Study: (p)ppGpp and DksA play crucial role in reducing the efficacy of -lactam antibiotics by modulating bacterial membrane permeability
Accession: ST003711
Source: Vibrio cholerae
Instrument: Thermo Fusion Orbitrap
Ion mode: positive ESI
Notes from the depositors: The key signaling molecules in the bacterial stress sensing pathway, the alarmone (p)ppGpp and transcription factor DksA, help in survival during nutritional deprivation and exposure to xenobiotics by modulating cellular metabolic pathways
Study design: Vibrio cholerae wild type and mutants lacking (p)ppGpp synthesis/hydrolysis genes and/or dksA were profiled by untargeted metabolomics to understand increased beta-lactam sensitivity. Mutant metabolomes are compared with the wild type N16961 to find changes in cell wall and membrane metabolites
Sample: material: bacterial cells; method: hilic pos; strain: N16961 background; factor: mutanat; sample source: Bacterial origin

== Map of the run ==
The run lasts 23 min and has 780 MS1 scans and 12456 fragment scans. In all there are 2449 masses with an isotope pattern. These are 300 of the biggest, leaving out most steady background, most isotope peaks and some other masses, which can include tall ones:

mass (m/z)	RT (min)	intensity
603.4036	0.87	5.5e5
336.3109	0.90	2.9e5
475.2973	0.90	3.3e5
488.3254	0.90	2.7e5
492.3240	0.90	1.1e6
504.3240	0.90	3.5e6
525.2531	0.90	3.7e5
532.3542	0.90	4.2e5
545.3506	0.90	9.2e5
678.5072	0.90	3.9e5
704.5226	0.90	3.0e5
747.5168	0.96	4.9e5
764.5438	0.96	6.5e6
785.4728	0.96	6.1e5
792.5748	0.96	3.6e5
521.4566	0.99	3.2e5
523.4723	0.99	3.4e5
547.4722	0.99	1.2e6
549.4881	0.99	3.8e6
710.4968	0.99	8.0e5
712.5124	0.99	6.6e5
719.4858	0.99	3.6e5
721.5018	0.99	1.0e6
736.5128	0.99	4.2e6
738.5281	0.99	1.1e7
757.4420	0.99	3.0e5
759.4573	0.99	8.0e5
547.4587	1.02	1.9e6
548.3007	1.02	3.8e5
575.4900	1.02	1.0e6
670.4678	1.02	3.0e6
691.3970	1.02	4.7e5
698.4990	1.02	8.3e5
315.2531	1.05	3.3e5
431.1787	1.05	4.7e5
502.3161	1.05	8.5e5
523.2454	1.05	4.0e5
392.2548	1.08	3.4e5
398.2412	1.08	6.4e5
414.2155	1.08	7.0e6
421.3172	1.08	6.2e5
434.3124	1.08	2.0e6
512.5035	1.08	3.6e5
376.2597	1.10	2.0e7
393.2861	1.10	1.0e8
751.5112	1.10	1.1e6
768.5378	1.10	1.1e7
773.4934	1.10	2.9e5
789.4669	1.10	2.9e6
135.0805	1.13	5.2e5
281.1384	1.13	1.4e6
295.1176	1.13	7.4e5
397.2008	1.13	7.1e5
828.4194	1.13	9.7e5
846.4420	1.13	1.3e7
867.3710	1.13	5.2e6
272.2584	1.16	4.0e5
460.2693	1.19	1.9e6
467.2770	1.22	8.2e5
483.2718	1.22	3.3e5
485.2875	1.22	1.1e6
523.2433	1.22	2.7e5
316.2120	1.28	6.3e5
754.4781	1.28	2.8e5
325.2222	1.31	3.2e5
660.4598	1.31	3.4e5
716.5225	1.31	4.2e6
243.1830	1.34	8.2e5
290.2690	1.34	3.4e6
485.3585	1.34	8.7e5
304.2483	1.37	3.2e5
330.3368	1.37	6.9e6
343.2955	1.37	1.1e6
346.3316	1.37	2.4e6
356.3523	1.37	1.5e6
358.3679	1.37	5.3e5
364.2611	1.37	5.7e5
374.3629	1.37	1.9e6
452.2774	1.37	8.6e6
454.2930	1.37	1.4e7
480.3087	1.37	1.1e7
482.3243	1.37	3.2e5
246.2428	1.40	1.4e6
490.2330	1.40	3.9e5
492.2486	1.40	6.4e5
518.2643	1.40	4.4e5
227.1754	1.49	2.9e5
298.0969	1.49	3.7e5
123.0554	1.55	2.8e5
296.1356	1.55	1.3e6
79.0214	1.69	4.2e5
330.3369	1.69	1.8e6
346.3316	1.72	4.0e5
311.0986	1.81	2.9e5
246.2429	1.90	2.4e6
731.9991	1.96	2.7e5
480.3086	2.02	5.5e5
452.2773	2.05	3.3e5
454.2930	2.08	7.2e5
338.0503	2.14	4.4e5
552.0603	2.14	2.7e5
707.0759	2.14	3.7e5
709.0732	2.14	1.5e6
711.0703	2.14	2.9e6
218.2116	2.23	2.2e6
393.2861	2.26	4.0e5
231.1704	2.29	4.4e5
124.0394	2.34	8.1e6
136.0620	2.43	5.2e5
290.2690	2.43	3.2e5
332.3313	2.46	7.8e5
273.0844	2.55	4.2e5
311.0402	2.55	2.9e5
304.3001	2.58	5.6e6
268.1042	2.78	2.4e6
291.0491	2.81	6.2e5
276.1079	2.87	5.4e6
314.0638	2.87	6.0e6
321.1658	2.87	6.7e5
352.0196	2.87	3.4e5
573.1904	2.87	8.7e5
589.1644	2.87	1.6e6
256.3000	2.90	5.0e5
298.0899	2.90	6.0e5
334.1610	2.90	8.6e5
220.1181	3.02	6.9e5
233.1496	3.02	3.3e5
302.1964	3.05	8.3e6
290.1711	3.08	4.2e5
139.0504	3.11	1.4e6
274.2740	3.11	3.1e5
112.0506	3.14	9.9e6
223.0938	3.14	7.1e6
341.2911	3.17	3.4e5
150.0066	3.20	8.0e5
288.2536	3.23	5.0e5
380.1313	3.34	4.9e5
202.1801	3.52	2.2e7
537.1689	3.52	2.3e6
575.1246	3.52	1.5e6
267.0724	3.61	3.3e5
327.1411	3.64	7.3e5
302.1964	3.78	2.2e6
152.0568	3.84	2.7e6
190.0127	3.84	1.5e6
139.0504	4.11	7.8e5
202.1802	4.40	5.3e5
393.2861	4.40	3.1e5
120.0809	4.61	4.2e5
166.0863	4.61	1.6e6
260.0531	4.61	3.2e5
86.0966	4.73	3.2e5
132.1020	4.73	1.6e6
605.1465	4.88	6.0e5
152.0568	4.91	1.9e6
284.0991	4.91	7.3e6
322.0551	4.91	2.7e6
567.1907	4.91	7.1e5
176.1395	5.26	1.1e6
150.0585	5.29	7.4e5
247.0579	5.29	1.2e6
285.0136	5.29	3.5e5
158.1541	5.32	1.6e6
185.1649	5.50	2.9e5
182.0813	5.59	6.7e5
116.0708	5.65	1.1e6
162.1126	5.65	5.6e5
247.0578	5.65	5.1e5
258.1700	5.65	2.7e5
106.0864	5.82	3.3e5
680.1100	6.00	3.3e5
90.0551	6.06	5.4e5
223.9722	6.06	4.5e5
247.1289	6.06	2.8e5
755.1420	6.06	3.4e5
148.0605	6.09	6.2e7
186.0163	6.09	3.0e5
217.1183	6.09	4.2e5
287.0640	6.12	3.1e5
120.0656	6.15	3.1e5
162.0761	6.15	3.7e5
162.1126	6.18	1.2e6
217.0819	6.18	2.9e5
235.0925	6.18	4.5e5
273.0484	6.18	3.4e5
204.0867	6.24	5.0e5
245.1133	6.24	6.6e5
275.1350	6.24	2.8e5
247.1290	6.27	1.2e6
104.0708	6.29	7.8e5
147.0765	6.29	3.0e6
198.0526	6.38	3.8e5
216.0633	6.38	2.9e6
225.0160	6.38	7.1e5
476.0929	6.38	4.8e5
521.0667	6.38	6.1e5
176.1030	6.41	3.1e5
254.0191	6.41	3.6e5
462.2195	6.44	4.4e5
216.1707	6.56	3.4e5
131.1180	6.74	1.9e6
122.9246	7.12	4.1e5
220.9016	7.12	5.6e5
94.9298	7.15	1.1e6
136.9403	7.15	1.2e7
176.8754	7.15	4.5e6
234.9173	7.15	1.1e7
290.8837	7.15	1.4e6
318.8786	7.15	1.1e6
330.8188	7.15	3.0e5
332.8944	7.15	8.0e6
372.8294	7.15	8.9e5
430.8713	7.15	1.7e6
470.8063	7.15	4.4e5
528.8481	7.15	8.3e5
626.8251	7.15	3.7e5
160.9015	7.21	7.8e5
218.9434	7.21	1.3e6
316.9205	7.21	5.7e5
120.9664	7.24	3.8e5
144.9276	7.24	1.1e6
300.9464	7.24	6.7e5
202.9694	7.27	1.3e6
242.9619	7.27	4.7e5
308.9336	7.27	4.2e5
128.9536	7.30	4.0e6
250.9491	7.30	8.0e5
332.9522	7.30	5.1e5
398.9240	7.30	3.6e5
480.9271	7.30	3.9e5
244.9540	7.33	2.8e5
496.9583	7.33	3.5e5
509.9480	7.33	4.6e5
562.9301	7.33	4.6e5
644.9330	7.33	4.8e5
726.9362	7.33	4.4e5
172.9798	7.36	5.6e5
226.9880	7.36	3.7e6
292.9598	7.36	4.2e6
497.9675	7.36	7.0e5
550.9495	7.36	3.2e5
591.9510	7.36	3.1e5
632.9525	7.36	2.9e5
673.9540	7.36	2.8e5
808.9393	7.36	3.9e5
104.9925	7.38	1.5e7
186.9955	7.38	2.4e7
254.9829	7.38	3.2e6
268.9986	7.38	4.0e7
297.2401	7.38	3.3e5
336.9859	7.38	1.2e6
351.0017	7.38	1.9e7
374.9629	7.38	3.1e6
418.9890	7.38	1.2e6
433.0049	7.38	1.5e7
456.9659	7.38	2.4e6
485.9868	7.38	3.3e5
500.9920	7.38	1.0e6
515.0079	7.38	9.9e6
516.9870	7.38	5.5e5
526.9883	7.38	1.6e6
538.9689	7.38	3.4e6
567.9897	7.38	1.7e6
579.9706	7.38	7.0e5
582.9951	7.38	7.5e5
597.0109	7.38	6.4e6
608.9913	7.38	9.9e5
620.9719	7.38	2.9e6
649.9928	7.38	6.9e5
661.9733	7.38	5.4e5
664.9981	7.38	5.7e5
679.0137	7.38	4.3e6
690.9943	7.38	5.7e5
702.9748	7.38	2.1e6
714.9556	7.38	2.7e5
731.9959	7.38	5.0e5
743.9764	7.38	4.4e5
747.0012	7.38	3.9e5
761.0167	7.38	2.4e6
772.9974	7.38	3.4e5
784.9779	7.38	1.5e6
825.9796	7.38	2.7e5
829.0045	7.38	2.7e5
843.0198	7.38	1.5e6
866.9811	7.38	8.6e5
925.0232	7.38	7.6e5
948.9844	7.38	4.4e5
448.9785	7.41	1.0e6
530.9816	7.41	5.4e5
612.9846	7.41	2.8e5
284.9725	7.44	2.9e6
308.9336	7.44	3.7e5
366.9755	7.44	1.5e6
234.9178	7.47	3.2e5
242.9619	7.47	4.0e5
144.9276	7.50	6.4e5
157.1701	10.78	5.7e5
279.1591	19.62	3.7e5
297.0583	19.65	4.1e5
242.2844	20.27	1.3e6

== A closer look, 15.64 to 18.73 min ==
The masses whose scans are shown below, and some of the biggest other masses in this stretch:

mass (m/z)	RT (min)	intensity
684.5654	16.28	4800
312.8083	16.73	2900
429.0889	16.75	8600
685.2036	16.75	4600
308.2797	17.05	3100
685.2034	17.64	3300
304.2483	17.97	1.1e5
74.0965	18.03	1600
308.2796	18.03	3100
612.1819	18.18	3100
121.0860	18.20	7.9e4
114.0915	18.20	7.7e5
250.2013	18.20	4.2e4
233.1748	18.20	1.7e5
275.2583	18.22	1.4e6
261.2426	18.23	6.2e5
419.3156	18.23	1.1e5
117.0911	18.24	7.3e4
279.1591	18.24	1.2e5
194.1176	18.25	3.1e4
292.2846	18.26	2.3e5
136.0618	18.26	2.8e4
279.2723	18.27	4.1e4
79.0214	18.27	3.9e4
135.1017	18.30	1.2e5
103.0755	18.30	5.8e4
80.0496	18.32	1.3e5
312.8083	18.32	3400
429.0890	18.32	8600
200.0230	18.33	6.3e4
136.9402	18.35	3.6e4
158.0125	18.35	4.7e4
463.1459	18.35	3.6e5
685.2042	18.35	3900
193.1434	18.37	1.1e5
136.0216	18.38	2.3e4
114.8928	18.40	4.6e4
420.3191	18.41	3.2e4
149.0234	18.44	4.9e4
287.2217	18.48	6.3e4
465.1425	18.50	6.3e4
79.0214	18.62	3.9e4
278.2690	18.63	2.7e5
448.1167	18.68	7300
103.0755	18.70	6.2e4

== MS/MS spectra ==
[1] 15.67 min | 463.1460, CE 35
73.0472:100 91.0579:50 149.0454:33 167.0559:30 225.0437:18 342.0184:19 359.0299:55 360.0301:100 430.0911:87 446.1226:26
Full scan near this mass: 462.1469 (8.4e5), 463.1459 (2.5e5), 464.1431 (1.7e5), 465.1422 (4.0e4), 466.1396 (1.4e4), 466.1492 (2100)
Likely siloxane background ion. Estimated probability 0.95.

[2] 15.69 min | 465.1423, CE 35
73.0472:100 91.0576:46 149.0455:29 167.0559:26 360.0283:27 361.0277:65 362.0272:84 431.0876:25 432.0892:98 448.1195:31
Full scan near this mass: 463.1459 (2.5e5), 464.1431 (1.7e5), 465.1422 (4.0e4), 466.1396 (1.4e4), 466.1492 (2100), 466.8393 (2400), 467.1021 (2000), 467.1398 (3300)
Likely metal adduct ion. Estimated probability 0.81.

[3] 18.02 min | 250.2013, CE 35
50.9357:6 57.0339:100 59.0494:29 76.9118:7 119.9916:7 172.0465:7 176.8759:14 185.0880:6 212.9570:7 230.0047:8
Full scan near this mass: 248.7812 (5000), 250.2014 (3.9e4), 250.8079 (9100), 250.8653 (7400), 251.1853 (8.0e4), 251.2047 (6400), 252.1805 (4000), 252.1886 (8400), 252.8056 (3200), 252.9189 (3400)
Composition C12H28NO4+; not identified further. This ion alone may not settle the call. Estimated probability 0.97.
Peak assignments:
59.0494 C3H7O+
57.0339 C3H5O+

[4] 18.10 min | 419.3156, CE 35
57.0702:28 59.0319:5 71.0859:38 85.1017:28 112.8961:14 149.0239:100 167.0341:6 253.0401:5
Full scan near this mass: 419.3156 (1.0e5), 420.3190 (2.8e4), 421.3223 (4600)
The ion is best explained as C26H43O4+.
Peak assignments:
167.0341 C8H7O4+
149.0239 C8H5O3+
85.1017 C6H13+
71.0859 C5H11+
57.0702 C4H9+

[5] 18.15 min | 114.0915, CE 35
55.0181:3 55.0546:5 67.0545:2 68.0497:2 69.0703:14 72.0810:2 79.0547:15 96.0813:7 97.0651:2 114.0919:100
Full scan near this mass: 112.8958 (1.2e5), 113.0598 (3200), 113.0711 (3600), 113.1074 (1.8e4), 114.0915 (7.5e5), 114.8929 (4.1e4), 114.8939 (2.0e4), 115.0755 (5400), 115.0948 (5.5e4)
Composition C6H12NO+; not identified further. Estimated probability 1.00.
Peak assignments:
114.0919 C6H12NO+ precursor
97.0651 C6H9O+ (NH3 lost)
96.0813 C6H10N+ (H2O lost)
79.0547 C6H7+ (H2O + NH3 lost)
72.0810 C4H10N+ (C2H2O lost)
69.0703 C5H9+ (CH3NO lost)
68.0497 C4H6N+ (C2H6O lost)
67.0545 C5H7+ (CH5NO lost)
55.0546 C4H7+ (C2H5NO lost)
55.0181 C3H3O+ (C3H9N lost)

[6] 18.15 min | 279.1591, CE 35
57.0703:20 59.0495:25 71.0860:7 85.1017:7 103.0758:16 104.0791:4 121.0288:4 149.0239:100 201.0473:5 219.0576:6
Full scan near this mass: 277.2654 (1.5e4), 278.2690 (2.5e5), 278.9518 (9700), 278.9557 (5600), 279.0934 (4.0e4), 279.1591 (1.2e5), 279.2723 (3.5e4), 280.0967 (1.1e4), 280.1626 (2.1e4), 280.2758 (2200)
Best formula C16H22O4 as [M+H]+; not identified further.
Peak assignments:
149.0239 C8H5O3+
121.0288 C7H5O2+
103.0758 C5H11O2+
85.1017 C6H13+
71.0860 C5H11+
59.0495 C3H7O+
57.0703 C4H9+

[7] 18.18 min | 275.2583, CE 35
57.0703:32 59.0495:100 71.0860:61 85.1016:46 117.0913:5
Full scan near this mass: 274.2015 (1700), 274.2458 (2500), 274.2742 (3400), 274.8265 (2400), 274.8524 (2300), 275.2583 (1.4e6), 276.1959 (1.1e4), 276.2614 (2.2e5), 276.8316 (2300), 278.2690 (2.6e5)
Ion C16H35O3+, likely [M+H]+ of C16H34O3; structure open. Estimated probability 0.99.
Peak assignments:
117.0913 C6H13O2+
85.1016 C6H13+
71.0860 C5H11+
59.0495 C3H7O+
57.0703 C4H9+
Possible structures for C16H34O3 [M+H]+ (probability):
1-(1-decoxypropan-2-yloxy)propan-2-ol, CCCCCCCCCCOCC(C)OCC(C)O: 0.11
CC(C)CCCC(C)CCOCC(C)OCC(C)O (in silico): 0.08
not listed: 0.81

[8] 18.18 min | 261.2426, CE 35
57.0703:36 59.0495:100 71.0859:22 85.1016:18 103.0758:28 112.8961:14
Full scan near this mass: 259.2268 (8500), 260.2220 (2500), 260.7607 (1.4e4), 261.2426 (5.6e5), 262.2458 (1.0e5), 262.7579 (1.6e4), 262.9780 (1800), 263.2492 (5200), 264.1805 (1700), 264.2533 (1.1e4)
Ion C15H33O3+, likely [M+H]+ of C15H32O3; structure open. Estimated probability 0.97.
Peak assignments:
103.0758 C5H11O2+
85.1016 C6H13+
71.0859 C5H11+
59.0495 C3H7O+
57.0703 C4H9+
Possible structures for C15H32O3 [M+H]+ (probability):
1-[2-(2-methoxyethoxy)ethoxy]decane, CCCCCCCCCCOCCOCCOC: 0.45
not listed: 0.55

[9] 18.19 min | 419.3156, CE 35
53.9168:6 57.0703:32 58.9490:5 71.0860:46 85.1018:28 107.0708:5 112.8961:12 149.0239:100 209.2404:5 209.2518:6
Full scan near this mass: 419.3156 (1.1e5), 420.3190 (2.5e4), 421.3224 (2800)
The ion is best explained as C26H43O4+.
Peak assignments:
149.0239 C8H5O3+
107.0708 C4H11O3+
85.1018 C6H13+
71.0860 C5H11+
57.0703 C4H9+

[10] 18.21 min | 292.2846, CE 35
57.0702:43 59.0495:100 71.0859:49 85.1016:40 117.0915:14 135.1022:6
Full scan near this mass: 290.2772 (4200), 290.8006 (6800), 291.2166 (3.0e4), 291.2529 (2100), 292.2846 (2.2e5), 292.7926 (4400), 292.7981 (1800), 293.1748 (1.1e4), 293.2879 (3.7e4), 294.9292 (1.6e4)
Ion C16H38NO3+, likely [M+NH4]+ of C16H34O3; structure open. Estimated probability 0.95.
Peak assignments:
135.1022 C6H15O3+
117.0915 C6H13O2+
85.1016 C6H13+
71.0859 C5H11+
59.0495 C3H7O+
57.0702 C4H9+

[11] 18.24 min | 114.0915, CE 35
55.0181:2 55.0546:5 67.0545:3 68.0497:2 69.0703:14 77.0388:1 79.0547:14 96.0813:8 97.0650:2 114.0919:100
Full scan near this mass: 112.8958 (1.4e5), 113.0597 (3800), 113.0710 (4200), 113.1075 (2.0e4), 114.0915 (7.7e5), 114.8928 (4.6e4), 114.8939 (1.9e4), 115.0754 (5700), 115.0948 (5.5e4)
Composition C6H12NO+; not identified further. Estimated probability 1.00.
Peak assignments:
114.0919 C6H12NO+ precursor
97.0650 C6H9O+ (NH3 lost)
96.0813 C6H10N+ (H2O lost)
79.0547 C6H7+ (H2O + NH3 lost)
69.0703 C5H9+ (CH3NO lost)
68.0497 C4H6N+ (C2H6O lost)
67.0545 C5H7+ (CH5NO lost)
55.0546 C4H7+ (C2H5NO lost)
55.0181 C3H3O+ (C3H9N lost)

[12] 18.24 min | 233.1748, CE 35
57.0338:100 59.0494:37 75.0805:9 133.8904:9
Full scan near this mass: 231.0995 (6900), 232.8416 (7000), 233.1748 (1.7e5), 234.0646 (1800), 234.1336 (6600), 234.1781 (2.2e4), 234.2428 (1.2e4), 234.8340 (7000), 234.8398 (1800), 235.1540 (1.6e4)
Composition C12H25O4+; not identified further. Estimated probability 0.97.
Peak assignments:
75.0805 C4H11O+
59.0494 C3H7O+
57.0338 C3H5O+
Possible structures (probability):
3-[3-(3-prop-2-enoxypropoxy)propoxy]propan-1-ol, C=CCOCCCOCCCOCCCO as [M+H]+: 0.04
CC=COC(C)COCC(C)OCC(C)O as [M+H]+ (in silico): 0.04
Tetrapropylene glycol, CC(O)COC(C)COC(C)COC(C)CO as [M+H-H2O]+: 0.04
not listed: 0.88

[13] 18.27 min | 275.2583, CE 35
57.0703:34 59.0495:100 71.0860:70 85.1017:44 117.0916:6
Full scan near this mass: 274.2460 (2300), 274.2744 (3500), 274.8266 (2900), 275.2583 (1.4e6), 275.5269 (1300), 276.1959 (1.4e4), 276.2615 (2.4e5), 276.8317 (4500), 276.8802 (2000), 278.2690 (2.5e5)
Ion C16H35O3+, likely [M+H]+ of C16H34O3; structure open. Estimated probability 0.99.
Peak assignments:
117.0916 C6H13O2+
85.1017 C6H13+
71.0860 C5H11+
59.0495 C3H7O+
57.0703 C4H9+
Possible structures for C16H34O3 [M+H]+ (probability):
1-(1-decoxypropan-2-yloxy)propan-2-ol, CCCCCCCCCCOCC(C)OCC(C)O: 0.11
CC(C)CCCC(C)CCOCC(C)OCC(C)O (in silico): 0.08
not listed: 0.81

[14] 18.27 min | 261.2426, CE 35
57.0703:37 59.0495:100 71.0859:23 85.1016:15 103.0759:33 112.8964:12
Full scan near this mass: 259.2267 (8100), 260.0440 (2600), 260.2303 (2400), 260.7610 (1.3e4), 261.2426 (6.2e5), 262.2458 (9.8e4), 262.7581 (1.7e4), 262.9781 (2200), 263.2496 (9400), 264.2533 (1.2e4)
Ion C15H33O3+, likely [M+H]+ of C15H32O3; structure open. Estimated probability 0.97. Likely class: Organooxygen compounds.
Peak assignments:
103.0759 C5H11O2+
85.1016 C6H13+
71.0859 C5H11+
59.0495 C3H7O+
57.0703 C4H9+
Possible structures for C15H32O3 [M+H]+ (probability):
1-[2-(2-methoxyethoxy)ethoxy]decane, CCCCCCCCCCOCCOCCOC: 0.45
not listed: 0.55

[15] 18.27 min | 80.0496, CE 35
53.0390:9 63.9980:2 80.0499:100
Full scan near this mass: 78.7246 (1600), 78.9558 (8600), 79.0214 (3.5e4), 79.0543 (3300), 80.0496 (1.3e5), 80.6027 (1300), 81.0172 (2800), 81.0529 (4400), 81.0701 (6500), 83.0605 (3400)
Composition C5H6N+; not identified further. Possibly formed in the source. Estimated probability 0.99.
Peak assignments:
80.0499 C5H6N+ precursor
53.0390 C4H5+ (HCN lost)

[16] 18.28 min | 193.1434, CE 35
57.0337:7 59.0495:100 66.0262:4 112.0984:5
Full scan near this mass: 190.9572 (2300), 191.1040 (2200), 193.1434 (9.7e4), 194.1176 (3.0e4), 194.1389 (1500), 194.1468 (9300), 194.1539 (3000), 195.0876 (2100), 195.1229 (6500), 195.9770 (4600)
Composition C9H21O4+; not identified further. Estimated probability 0.98.
Peak assignments:
59.0495 C3H7O+
57.0337 C3H5O+

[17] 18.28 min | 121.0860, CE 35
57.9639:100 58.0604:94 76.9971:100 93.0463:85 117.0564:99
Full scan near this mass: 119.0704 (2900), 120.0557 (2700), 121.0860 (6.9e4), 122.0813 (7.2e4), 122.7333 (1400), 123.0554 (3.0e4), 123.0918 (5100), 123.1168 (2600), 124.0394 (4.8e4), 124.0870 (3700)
Ion formula probably C5H13O3+. Some main peaks are unassigned, so the spectrum may be mixed.

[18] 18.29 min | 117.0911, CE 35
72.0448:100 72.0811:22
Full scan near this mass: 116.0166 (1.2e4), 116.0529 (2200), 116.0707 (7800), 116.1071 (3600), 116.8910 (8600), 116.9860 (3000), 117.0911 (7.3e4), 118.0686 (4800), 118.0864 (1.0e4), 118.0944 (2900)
Ion C6H13O2+, likely [M+H]+ of C6H12O2; structure open. Some main peaks are unassigned, so the spectrum may be mixed.

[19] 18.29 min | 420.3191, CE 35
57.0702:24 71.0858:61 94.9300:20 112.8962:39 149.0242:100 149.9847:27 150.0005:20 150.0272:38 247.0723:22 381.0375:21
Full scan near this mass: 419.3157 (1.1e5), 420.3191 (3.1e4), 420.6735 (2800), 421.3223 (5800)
Composition C26H43O4+; not identified further. What was isolated is the M+1 isotope of that ion.

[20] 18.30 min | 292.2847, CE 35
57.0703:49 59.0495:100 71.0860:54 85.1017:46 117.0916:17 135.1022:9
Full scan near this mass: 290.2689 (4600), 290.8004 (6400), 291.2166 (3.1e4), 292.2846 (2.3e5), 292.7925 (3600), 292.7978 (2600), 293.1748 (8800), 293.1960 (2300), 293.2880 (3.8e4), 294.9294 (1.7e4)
Ion C16H38NO3+, likely [M+NH4]+ of C16H34O3; structure open. Estimated probability 0.95.
Peak assignments:
135.1022 C6H15O3+
117.0916 C6H13O2+
85.1017 C6H13+
71.0860 C5H11+
59.0495 C3H7O+
57.0703 C4H9+

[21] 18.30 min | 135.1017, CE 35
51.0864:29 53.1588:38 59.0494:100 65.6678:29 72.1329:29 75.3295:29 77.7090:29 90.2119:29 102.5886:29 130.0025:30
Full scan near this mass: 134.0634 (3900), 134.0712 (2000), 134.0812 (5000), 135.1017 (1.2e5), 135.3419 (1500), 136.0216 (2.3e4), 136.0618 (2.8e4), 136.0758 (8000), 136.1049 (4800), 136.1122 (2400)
Ion C6H15O3+, likely [M+H]+ of C6H14O3; structure open. Some main peaks are unassigned, so the spectrum may be mixed.

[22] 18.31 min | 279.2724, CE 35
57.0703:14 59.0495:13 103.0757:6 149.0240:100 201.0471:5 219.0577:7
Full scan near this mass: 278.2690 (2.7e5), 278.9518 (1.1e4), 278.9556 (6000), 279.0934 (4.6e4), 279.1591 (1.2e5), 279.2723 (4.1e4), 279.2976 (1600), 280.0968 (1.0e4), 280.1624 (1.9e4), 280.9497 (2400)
Composition C15H36NO3+; not identified further. What was isolated is the M+1 isotope of that ion. The spectrum may be mixed.

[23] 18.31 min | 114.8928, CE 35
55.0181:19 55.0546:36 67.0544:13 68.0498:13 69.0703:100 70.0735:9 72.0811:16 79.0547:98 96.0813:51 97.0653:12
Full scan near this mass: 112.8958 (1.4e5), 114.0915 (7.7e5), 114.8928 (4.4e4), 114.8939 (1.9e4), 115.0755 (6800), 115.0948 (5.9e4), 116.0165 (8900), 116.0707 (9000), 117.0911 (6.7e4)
No annotation. The spectrum may be mixed.

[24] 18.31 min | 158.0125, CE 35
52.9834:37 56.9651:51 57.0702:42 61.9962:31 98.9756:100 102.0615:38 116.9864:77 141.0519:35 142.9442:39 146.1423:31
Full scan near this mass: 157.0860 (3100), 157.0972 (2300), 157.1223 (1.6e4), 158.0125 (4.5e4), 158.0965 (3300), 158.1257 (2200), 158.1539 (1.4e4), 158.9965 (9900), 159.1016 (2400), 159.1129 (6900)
Probably not a sample metabolite as such: calcium adduct ion, CaC4H8NO3+. This scan alone may not settle the call. Estimated probability 0.85.

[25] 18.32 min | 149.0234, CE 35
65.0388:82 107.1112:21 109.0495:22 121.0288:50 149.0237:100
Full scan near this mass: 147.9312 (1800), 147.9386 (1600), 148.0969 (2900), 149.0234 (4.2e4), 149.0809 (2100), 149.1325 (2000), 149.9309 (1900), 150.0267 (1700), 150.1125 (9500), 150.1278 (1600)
Composition C8H5O3+; not identified further. Possibly formed in the source. Estimated probability 1.00.
Peak assignments:
149.0237 C8H5O3+ precursor
121.0288 C7H5O2+ (CO lost)
65.0388 C5H5+ (C3O3 lost)

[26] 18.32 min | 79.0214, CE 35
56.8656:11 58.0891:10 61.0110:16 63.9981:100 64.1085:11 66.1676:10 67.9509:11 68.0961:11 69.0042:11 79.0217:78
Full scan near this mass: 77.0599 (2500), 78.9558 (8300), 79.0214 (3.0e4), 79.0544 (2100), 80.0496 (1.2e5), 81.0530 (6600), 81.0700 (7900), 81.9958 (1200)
Composition C2H7OS+; not identified further. Estimated probability 0.96.
Peak assignments:
79.0217 C2H7OS+ precursor
61.0110 C2H5S+ (H2O lost)
Possible structures for C2H6OS [M+H]+ (probability):
Dimethyl sulfoxide, C[S+](C)[O-]: 0.14
2-Mercaptoethanol, OCCS: 0.04
not listed: 0.82

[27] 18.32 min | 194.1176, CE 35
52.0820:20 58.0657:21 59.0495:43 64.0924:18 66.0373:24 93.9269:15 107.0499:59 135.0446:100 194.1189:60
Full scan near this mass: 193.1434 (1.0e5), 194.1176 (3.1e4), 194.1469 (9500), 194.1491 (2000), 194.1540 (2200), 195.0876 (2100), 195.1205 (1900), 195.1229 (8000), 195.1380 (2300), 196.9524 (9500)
Composition C11H16NO2+; not identified further. Estimated probability 1.00.
Peak assignments:
194.1189 C11H16NO2+ precursor
135.0446 C8H7O2+ (C3H9N lost)
107.0499 C7H7O+ (C4H9NO lost)
59.0495 C3H7O+
58.0657 C3H8N+
Possible structures for C11H16NO2 [M]+ (probability):
(4-carboxyphenyl)methyl-trimethylazanium, C[N+](C)(C)Cc1ccc(C(=O)O)cc1: 0.33
not listed: 0.67

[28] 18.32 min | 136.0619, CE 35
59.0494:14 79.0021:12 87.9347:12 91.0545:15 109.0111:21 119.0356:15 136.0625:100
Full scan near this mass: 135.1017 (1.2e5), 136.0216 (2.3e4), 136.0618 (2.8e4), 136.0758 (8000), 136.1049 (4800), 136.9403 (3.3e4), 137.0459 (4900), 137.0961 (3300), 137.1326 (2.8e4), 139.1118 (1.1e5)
Composition C5H6N5+; not identified further. The spectrum may be mixed.

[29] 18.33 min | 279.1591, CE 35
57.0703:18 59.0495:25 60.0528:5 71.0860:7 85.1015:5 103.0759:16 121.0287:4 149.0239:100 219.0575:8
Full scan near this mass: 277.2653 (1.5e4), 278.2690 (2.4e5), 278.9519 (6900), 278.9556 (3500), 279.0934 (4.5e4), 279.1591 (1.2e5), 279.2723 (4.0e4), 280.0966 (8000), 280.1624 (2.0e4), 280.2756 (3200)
Ion C16H23O4+, likely [M+H]+ of C16H22O4; structure open. Estimated probability 0.99. Likely class: Benzene and substituted derivatives.
Peak assignments:
149.0239 C8H5O3+
121.0287 C7H5O2+
103.0759 C5H11O2+
85.1015 C6H13+
71.0860 C5H11+
59.0495 C3H7O+
57.0703 C4H9+

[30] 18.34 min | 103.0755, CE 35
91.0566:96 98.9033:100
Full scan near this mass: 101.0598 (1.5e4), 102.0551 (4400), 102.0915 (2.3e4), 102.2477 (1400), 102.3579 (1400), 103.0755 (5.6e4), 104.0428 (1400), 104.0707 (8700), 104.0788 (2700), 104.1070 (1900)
Ion formula probably C5H11O2+. This scan alone may not settle the call. Some main peaks are unassigned, so the spectrum may be mixed.

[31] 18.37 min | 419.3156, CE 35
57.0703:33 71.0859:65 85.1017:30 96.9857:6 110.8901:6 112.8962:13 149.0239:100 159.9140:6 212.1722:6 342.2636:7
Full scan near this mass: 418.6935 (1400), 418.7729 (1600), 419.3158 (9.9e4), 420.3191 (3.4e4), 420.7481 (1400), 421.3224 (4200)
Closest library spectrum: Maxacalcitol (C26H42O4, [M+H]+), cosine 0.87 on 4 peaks; too weak to name it. Ranked ion formulas (unconfirmed): C26H43O4+, score 0.76. Assuming C26H43O4+: assigned ions: 149.0239 C8H5O3+, 85.1017 C6H13+, 71.0859 C5H11+, 57.0703 C4H9+.

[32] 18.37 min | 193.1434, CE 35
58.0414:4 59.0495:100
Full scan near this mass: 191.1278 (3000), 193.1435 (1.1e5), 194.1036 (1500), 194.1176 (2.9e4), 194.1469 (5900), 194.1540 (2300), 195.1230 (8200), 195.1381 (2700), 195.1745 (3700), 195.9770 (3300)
Ion formula probably C9H21O4+. Estimated probability 0.81.
Peak assignments:
59.0495 C3H7O+
Possible structures for C9H20O4 [M+H]+ (probability):
2-[2-(2-hydroxypropoxy)propoxy]propan-1-ol, CC(O)COC(C)COC(C)CO: 0.20
3-[3-(3-hydroxypropoxy)propoxy]propan-1-ol, OCCCOCCCOCCCO: 0.13
1-[2-(2-hydroxypropoxy)propoxy]propan-2-ol, CC(O)COCC(C)OCC(C)O: 0.04
not listed: 0.63

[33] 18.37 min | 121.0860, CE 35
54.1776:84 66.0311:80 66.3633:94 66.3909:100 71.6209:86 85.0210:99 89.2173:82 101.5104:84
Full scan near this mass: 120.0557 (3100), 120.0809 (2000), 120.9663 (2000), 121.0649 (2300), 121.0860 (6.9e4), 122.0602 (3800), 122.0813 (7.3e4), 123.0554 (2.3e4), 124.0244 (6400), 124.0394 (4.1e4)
Composition C5H13O3+; not identified further. This scan alone may not settle the call. Some main peaks are unassigned, so the spectrum may be mixed.

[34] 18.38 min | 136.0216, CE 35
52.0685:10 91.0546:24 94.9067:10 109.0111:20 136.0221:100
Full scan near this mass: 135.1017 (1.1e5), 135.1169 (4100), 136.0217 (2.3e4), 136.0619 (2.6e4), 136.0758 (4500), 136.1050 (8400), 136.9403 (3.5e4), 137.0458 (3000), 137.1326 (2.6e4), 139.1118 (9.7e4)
Ion formula probably C7H6NS+. The spectrum may be mixed.

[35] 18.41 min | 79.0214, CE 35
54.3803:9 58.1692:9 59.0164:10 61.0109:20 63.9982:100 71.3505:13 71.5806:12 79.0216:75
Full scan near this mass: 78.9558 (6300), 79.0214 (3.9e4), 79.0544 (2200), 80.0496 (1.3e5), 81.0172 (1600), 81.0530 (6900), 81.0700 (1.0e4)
Composition C2H7OS+; not identified further. Estimated probability 0.98.
Peak assignments:
79.0216 C2H7OS+ precursor
61.0109 C2H5S+ (H2O lost)
Possible structures for C2H6OS [M+H]+ (probability):
Dimethyl sulfoxide, C[S+](C)[O-]: 0.07
2-Mercaptoethanol, OCCS: 0.04
not listed: 0.89

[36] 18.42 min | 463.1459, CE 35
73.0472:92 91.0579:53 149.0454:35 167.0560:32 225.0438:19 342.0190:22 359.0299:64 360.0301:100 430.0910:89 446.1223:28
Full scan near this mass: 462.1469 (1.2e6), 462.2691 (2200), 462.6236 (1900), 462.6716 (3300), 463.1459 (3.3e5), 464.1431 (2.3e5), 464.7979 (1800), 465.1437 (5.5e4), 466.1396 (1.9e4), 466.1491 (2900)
Likely siloxane background ion. Estimated probability 0.95.

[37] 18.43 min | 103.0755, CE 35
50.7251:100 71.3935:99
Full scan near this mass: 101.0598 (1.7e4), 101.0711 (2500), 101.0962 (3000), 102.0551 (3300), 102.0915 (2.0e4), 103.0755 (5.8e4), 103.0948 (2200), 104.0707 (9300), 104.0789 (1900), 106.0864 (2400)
Ion formula probably C5H11O2+. This scan alone may not settle the call. Some main peaks are unassigned, so the spectrum may be mixed.

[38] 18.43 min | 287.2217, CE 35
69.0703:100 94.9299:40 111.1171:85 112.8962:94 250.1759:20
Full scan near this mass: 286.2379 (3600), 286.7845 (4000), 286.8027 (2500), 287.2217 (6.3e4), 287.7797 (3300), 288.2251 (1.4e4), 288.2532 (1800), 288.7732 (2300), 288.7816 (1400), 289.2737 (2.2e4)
Likely 2,2,4-Trimethyl-1,3-pentadienol diisobutyrate, CC(C)C(=O)OCC(C)(C)C(OC(=O)C(C)C)C(C)C (C16H30O4, [M+H]+). Estimated probability 0.88.
Peak assignments:
111.1171 C8H15+
69.0703 C5H9+
Possible structures for C16H30O4 [M+H]+ (probability):
2,2,4-Trimethyl-1,3-pentadienol diisobutyrate, CC(C)C(=O)OCC(C)(C)C(OC(=O)C(C)C)C(C)C: 0.88
not listed: 0.12

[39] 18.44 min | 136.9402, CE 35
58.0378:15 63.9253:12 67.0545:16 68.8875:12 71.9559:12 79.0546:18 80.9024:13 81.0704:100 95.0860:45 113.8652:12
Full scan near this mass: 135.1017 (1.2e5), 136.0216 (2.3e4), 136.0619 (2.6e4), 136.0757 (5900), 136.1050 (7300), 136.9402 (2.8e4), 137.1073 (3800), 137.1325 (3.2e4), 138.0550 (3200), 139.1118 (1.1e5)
Unknown. The spectrum may be mixed.

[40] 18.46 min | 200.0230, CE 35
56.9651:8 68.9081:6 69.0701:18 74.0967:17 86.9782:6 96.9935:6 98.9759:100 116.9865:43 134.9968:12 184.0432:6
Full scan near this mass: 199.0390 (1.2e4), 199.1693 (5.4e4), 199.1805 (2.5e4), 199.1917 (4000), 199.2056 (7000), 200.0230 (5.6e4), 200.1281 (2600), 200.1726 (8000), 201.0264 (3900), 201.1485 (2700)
Likely inorganic or metal-containing ion. Estimated probability 0.80.

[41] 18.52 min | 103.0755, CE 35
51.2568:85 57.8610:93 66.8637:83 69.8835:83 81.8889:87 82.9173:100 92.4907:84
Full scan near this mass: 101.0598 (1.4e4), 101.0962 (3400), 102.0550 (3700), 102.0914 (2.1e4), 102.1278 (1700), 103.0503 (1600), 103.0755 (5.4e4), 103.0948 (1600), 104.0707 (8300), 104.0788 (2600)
Composition C5H11O2+; not identified further. Possibly formed in the source. Some main peaks are unassigned, so the spectrum may be mixed.

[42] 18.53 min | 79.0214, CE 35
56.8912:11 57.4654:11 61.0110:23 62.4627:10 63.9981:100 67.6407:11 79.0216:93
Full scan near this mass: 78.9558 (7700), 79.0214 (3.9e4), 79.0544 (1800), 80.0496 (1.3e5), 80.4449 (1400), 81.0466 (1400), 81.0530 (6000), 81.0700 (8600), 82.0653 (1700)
Tentatively Dimethyl sulfoxide, C[S+](C)[O-] or a related isomer (C2H6OS, [M+H]+). Estimated probability 0.53.
Peak assignments:
79.0216 C2H7OS+ precursor
61.0110 C2H5S+ (H2O lost)
Possible structures for C2H6OS [M+H]+ (probability):
Dimethyl sulfoxide, C[S+](C)[O-]: 0.49
2-Mercaptoethanol, OCCS: 0.13
1-sulfanylethanol, CC(O)S: 0.06
not listed: 0.32

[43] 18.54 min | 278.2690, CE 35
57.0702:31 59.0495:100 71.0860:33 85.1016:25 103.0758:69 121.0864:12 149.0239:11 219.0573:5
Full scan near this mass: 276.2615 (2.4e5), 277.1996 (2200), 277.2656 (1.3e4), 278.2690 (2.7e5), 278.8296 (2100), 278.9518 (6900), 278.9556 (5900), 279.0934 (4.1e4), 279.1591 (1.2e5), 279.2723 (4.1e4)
Tentatively 1-[2-(2-methoxyethoxy)ethoxy]decane, CCCCCCCCCCOCCOCCOC or a related isomer (C15H32O3, [M+NH4]+). Estimated probability 0.52. Likely class: Organooxygen compounds.
Peak assignments:
121.0864 C5H13O3+
103.0758 C5H11O2+
85.1016 C6H13+
71.0860 C5H11+
59.0495 C3H7O+
57.0702 C4H9+

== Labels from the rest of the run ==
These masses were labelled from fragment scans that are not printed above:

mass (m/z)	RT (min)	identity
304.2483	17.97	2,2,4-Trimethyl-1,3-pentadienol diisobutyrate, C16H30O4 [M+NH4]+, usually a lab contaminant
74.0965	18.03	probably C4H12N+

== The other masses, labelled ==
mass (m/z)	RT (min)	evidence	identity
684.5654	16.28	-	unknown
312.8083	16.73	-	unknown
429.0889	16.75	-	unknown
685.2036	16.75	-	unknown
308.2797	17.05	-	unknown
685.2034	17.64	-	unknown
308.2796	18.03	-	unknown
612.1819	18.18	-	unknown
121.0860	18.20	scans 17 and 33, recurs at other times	tentatively C5H13O3+ (the spectrum may be mixed) (perhaps background, or a peak's tail)
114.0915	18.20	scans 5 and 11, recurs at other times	C6H12NO+ (perhaps background, or a peak's tail)
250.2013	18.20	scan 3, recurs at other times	probably C12H28NO4+ (perhaps background, or a peak's tail)
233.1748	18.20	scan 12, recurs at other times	C12H25O4+ (perhaps background, or a peak's tail)
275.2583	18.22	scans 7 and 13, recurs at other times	probably C16H34O3 [M+H]+ (perhaps background, or a peak's tail)
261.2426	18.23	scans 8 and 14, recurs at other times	probably C15H32O3 [M+H]+ (perhaps background, or a peak's tail)
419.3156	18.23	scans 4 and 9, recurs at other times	C26H43O4+ (perhaps background, or a peak's tail)
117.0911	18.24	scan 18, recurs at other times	probably C6H12O2 [M+H]+ (the spectrum may be mixed) (perhaps background, or a peak's tail)
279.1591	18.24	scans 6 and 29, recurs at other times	probably C16H22O4 [M+H]+ (perhaps background, or a peak's tail)
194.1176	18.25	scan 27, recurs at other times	C11H16NO2+ (perhaps background, or a peak's tail)
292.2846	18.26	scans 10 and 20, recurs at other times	probably C16H34O3 [M+NH4]+ (perhaps background, or a peak's tail)
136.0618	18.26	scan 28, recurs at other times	probably C5H6N5+ (the spectrum may be mixed) (perhaps background, or a peak's tail)
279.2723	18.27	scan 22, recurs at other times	perhaps an isotope peak of C15H36NO3+ (perhaps background, or a peak's tail)
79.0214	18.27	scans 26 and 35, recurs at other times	C2H7OS+ (perhaps background, or a peak's tail)
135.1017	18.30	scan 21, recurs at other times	probably C6H14O3 [M+H]+ (the spectrum may be mixed) (perhaps background, or a peak's tail)
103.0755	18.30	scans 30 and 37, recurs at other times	tentatively C5H11O2+ (the spectrum may be mixed) (perhaps background, or a peak's tail)
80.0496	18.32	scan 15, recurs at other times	C5H6N+ (perhaps background, or a peak's tail)
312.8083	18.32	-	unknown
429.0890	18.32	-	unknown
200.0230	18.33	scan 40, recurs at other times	probably an inorganic or metal-containing ion (perhaps background, or a peak's tail)
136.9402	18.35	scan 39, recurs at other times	unknown (perhaps background, or a peak's tail)
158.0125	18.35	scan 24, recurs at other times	probably a calcium adduct ion (perhaps background, or a peak's tail)
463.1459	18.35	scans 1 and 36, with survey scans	probably an isotope peak of 462.1469
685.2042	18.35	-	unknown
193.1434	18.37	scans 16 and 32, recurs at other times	C9H21O4+ (perhaps background, or a peak's tail)
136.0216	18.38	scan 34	tentatively C7H6NS+ (the spectrum may be mixed)
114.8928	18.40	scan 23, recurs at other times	unknown (perhaps background, or a peak's tail)
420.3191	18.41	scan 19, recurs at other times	perhaps an isotope peak of C26H43O4+ (perhaps background, or a peak's tail)
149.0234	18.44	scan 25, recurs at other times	C8H5O3+ (perhaps background, or a peak's tail)
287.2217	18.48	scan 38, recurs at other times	likely 2,2,4-Trimethyl-1,3-pentadienol diisobutyrate, C16H30O4 [M+H]+, usually a lab contaminant (perhaps background, or a peak's tail)
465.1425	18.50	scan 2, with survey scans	probably an isotope peak of 462.1469
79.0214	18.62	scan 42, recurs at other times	tentatively Dimethyl sulfoxide or an isomer, C2H6OS [M+H]+, usually a lab contaminant (perhaps background, or a peak's tail)
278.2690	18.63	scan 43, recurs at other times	tentatively 1-[2-(2-methoxyethoxy)ethoxy]decane or an isomer, C15H32O3 [M+NH4]+, usually a lab contaminant (perhaps background, or a peak's tail)
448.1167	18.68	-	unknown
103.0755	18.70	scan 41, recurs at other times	probably C5H11O2+ (the spectrum may be mixed) (perhaps background, or a peak's tail)